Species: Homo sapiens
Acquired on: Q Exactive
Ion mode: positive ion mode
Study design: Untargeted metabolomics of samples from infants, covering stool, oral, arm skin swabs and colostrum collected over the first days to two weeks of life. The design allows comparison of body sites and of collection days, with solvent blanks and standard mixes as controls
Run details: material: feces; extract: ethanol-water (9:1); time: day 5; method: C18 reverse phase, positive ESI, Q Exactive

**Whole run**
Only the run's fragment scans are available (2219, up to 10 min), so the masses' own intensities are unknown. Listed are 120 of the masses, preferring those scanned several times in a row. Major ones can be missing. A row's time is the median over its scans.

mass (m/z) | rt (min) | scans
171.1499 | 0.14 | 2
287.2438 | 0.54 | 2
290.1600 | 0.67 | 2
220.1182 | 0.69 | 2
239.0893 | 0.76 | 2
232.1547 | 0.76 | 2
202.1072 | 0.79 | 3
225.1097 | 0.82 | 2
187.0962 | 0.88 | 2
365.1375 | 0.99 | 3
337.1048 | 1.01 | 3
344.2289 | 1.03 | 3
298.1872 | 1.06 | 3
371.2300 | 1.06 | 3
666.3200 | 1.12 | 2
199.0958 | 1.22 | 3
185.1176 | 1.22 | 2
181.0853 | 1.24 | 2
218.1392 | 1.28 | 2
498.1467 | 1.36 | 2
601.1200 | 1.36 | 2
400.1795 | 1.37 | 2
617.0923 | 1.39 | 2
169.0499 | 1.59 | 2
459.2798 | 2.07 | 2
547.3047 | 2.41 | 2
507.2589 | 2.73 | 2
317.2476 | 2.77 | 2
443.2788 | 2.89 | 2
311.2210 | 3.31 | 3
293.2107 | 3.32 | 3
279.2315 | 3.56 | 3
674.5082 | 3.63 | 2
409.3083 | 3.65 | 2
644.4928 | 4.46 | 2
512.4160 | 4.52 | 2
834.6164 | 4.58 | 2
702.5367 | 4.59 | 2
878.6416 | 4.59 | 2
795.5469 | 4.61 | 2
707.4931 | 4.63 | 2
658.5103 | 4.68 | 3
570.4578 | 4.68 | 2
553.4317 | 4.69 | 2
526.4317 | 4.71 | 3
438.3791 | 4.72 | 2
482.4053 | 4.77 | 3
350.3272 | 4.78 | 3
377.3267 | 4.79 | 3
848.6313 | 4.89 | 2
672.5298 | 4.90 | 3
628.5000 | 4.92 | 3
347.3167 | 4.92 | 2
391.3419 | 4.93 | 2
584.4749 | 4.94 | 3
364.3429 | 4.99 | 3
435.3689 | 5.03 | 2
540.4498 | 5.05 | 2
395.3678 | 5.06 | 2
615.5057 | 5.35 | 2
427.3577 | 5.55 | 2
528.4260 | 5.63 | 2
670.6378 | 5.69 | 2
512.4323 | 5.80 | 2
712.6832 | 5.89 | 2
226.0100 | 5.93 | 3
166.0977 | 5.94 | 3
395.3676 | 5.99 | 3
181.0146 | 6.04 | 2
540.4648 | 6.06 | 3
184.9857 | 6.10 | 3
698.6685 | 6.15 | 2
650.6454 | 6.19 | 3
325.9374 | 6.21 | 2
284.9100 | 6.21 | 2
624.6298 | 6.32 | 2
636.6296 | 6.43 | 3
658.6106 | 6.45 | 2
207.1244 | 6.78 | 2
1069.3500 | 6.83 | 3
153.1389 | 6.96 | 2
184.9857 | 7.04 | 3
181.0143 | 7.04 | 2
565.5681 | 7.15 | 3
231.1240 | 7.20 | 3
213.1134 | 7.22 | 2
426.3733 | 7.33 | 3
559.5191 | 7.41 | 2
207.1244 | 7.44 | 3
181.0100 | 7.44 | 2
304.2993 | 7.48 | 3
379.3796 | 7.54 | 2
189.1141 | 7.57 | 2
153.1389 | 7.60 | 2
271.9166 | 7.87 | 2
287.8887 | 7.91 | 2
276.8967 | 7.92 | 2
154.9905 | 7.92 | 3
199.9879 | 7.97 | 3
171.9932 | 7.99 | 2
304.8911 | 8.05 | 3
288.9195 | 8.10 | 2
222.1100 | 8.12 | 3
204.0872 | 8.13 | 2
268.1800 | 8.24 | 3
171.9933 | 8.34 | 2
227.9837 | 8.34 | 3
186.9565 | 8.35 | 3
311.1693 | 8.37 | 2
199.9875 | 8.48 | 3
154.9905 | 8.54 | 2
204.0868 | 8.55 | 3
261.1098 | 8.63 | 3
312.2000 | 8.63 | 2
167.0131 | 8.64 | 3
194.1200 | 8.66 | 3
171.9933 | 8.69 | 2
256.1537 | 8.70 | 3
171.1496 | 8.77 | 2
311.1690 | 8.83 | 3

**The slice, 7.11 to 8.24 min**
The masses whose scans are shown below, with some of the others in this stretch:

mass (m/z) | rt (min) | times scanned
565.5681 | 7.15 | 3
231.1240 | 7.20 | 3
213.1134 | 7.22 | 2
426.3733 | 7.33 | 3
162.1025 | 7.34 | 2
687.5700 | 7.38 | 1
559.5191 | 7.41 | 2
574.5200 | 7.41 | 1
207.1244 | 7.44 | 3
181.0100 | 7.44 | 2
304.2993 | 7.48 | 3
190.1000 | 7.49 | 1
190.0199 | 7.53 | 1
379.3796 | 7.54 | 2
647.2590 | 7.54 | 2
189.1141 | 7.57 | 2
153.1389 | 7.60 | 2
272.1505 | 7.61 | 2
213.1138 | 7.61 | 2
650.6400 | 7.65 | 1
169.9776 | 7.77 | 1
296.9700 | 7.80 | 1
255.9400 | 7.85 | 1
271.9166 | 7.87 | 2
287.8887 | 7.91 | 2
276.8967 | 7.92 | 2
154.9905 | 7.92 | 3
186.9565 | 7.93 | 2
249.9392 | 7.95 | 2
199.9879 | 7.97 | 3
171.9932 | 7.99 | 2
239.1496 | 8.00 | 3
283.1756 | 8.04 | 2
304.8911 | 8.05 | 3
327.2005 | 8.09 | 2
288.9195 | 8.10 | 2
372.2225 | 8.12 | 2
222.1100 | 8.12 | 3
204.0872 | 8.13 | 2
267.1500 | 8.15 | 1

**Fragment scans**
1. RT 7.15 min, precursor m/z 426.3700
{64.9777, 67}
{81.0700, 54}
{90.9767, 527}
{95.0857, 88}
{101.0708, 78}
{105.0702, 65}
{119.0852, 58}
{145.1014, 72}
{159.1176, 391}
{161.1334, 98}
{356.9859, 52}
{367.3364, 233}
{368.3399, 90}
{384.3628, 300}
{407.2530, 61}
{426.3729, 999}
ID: Small ions: 161.1334 C12H17+, 159.1176 C12H15+, 145.1014 C11H13+, 119.0852 C9H11+, 105.0702 C8H9+, 101.0708 C4H9N2O+, 95.0857 C7H11+, 81.0700 C6H9+.

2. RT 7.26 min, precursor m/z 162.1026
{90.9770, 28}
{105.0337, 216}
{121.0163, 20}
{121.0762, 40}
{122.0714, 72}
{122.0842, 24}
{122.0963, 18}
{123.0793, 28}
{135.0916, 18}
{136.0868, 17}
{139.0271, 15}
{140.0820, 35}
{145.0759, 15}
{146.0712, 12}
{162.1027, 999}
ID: Likely formula C9H11N3 ([M+H]+, ion C9H12N3+).

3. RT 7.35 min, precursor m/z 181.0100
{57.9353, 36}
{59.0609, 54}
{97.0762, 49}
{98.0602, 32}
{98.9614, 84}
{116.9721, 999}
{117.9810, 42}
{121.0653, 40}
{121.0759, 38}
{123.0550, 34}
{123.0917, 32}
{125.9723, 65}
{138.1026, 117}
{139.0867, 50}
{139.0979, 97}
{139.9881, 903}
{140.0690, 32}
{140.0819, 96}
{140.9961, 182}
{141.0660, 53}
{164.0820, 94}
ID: Unassigned.

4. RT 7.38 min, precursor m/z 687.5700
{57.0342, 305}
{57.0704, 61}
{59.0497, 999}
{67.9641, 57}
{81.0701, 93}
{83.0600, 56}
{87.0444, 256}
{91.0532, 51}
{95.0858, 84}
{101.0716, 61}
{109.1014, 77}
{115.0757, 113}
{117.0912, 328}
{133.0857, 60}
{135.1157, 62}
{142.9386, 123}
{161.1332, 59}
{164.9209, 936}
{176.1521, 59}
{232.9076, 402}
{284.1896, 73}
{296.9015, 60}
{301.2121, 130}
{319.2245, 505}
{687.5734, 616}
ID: Small ions: 161.1332 C12H17+, 115.0757 C6H11O2+, 109.1014 C8H13+, 101.0716 C4H9N2O+, 95.0858 C7H11+, 87.0444 C4H7O2+, 83.0600 C4H7N2+, 81.0701 C6H9+, 59.0497 C3H7O+, 57.0704 C4H9+, 57.0342 C3H5O+.

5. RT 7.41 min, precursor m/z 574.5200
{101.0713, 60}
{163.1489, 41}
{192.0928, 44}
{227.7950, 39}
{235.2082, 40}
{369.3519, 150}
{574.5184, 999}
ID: Best ion formula, uncertain: C37H68NO3+. Likely class: Steroids and steroid derivatives.
Peak formulas, by exact mass: 574.5184 C37H68NO3+ (precursor) | 369.3519 C27H45+ | 163.1489 C12H19+
Chance of each structure for C37H64O3 [M+NH4]+: CCCCCCCCCOC(=O)OC1CCC2(C)C(=CCC3C2CCC2(C)C(C(C)CCCC(C)C)CCC32)C1, p=0.43 | CCCCCCCCCOC(=O)OC1CCC2(C)C(=CCC3C2CCC2(C)C(CCCCCCCC)CCC32)C1, p=0.05 | CC(C)CCCC(C)C1CCC2C3CC=C4CC(OC(=O)CCCCCCCCCO)CCC4(C)C3CCC12C (in silico), p=0.03 | none of these, p=0.49

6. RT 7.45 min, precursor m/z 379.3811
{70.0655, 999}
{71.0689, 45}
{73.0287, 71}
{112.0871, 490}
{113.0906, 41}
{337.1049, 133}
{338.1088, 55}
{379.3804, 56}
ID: Small ions: 73.0287 C3H5O2+, 70.0655 C4H8N+. Candidate ion formulas, none certain: C23H47N4+, score 0.12.

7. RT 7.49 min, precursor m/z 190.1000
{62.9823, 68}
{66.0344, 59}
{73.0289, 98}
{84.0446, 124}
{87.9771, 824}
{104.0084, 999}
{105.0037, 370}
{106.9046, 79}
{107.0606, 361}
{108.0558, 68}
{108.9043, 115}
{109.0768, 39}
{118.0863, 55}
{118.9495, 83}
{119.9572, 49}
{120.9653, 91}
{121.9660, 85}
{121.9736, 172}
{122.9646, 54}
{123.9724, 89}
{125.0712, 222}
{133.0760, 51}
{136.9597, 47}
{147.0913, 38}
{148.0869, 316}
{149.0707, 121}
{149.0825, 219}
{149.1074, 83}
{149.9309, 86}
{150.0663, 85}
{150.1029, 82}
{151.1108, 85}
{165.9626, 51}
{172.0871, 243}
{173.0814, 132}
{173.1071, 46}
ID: Small ions: 84.0446 C4H6NO+, 66.0344 C4H4N+.

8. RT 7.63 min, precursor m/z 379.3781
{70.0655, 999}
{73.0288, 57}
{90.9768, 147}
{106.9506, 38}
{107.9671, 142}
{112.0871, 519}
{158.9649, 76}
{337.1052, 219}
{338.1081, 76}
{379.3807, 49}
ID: Small ions: 73.0288 C3H5O2+, 70.0655 C4H8N+.

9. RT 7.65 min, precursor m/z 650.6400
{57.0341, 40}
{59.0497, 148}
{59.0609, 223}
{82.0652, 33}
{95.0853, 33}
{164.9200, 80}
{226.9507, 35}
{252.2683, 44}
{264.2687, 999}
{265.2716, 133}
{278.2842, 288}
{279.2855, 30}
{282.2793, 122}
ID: Tentatively the lipid Cer 42:1;O2 (C42H83NO3, [M+H]+).
Peak formulas, by exact mass: 282.2793 C18H36NO+ | 278.2842 C19H36N+ | 264.2687 C18H34N+ | 252.2683 C17H34N+ | 59.0497 C3H7O+ | 57.0341 C3H5O+

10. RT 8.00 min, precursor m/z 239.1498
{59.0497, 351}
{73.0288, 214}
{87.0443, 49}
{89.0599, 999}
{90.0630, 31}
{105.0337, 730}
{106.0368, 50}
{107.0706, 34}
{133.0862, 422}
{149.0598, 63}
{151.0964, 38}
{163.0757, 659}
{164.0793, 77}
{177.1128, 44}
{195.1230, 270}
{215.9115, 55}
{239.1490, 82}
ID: Composition C10H23O6+; not identified further. Possibly formed in the source.
Peak formulas, by exact mass: 239.1490 C10H23O6+ (precursor) | 195.1230 C8H19O5+ | 177.1128 C8H17O4+ | 133.0862 C6H13O3+ | 105.0337 C7H5O+ | 89.0599 C4H9O2+ | 87.0443 C4H7O2+ | 73.0288 C3H5O2+ | 59.0497 C3H7O+

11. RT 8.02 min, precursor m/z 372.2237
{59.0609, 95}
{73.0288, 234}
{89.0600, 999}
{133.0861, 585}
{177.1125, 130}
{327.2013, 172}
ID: Likely formula C15H30O9 ([M+NH4]+, ion C15H34NO9+).
Peak formulas, by exact mass: 327.2013 C14H31O8+ | 177.1125 C8H17O4+ | 133.0861 C6H13O3+ | 89.0600 C4H9O2+ | 73.0288 C3H5O2+
Chance of each structure for C15H30O9 [M+NH4]+: O=COCCOCCOCCOCCOCCOCCOCCO (in silico), p=0.22 | O=C(O)CCOCCOCCOCCOCCOCCOCCO, p=0.05 | none of these, p=0.73

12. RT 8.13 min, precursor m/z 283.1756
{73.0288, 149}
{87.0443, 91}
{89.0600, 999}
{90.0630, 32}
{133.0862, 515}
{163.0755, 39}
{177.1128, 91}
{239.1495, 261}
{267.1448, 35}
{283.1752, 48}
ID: [M+H]+, C12H26O7, OCCOCCOCCOCCOCCOCCO, Hexaethylene glycol [level 2]. (Organic oxygen compounds > Organooxygen compounds).
Peak formulas, by exact mass: 283.1752 C12H27O7+ (precursor) | 239.1495 C10H23O6+ | 177.1128 C8H17O4+ | 133.0862 C6H13O3+ | 89.0600 C4H9O2+ | 87.0443 C4H7O2+

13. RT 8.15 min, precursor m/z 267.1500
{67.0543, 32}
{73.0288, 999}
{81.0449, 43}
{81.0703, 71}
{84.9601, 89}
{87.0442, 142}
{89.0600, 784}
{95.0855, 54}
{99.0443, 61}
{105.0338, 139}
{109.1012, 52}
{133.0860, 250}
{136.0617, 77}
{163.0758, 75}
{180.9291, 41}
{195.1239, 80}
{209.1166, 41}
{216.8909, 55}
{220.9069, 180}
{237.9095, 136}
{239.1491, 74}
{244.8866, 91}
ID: Small ions: 109.1012 C8H13+, 95.0855 C7H11+, 81.0703 C6H9+.

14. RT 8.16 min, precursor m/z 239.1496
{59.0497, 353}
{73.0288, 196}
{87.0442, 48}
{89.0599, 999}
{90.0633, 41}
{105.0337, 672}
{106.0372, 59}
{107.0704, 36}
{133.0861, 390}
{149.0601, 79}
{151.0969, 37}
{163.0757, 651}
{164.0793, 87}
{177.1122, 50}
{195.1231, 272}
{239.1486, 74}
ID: Composition C10H23O6+; not identified further. Possibly formed in the source.
Peak formulas, by exact mass: 239.1486 C10H23O6+ (precursor) | 195.1231 C8H19O5+ | 177.1122 C8H17O4+ | 133.0861 C6H13O3+ | 105.0337 C7H5O+ | 89.0599 C4H9O2+ | 87.0442 C4H7O2+ | 73.0288 C3H5O2+ | 59.0497 C3H7O+

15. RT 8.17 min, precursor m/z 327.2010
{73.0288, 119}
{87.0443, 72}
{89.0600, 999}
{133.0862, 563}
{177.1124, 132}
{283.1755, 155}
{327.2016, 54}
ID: Composition C14H31O8+; not identified further. Likely class: Organooxygen compounds.
Peak formulas, by exact mass: 327.2016 C14H31O8+ (precursor) | 283.1755 C12H27O7+ | 177.1124 C8H17O4+ | 133.0862 C6H13O3+ | 89.0600 C4H9O2+ | 87.0443 C4H7O2+ | 73.0288 C3H5O2+

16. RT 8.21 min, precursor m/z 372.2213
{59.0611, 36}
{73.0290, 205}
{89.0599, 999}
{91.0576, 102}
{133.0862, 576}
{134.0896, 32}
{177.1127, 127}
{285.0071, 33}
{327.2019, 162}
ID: Likely formula C15H30O9 ([M+NH4]+, ion C15H34NO9+). Likely class: Carboxylic acids and derivatives.
Peak formulas, by exact mass: 327.2019 C14H31O8+ | 177.1127 C8H17O4+ | 133.0862 C6H13O3+ | 89.0599 C4H9O2+ | 73.0290 C3H5O2+
Chance of each structure for C15H30O9 [M+NH4]+: O=COCCOCCOCCOCCOCCOCCOCCO (in silico), p=0.22 | O=C(O)CCOCCOCCOCCOCCOCCOCCO, p=0.05 | none of these, p=0.73

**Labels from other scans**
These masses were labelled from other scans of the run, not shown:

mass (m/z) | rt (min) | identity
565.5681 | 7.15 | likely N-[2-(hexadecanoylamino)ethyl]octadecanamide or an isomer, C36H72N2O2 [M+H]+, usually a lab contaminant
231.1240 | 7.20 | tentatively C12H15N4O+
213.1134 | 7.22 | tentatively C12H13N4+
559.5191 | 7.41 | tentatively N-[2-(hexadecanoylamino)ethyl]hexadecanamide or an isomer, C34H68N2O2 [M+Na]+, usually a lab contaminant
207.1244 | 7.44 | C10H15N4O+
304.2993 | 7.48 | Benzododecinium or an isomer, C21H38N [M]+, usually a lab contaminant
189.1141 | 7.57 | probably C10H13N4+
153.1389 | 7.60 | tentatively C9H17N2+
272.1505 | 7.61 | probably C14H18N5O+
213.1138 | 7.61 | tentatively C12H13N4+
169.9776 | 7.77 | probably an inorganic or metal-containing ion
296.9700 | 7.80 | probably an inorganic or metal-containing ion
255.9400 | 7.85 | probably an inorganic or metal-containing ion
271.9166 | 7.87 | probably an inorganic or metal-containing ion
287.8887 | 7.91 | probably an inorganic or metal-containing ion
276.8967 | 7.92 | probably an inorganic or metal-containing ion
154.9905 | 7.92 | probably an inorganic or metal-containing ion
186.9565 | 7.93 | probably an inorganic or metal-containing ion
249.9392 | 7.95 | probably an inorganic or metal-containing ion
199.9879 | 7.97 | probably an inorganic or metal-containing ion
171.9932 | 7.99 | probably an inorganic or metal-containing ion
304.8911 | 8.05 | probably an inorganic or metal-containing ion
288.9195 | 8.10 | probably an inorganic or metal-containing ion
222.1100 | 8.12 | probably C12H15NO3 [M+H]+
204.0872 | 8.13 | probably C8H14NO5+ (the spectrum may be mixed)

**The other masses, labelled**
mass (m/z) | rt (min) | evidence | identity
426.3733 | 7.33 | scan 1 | no label
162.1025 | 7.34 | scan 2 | probably C9H11N3 [M+H]+
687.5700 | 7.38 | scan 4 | no label
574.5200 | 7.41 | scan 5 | tentatively C37H68NO3+
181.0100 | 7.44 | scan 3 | no label
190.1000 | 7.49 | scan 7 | no label
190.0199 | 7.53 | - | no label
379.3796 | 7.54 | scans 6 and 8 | no label
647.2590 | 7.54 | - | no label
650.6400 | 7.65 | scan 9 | tentatively Cer 42:1;O2, C42H83NO3 [M+H]+
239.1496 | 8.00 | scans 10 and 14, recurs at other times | C10H23O6+ (perhaps background, or a peak's tail)
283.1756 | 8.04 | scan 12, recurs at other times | putatively Hexaethylene glycol, C12H26O7 [M+H]+, usually a lab contaminant (perhaps background, or a peak's tail)
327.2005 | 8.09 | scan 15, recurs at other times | C14H31O8+ (perhaps background, or a peak's tail)
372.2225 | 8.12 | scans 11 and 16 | probably C15H30O9 [M+NH4]+
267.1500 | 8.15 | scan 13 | no label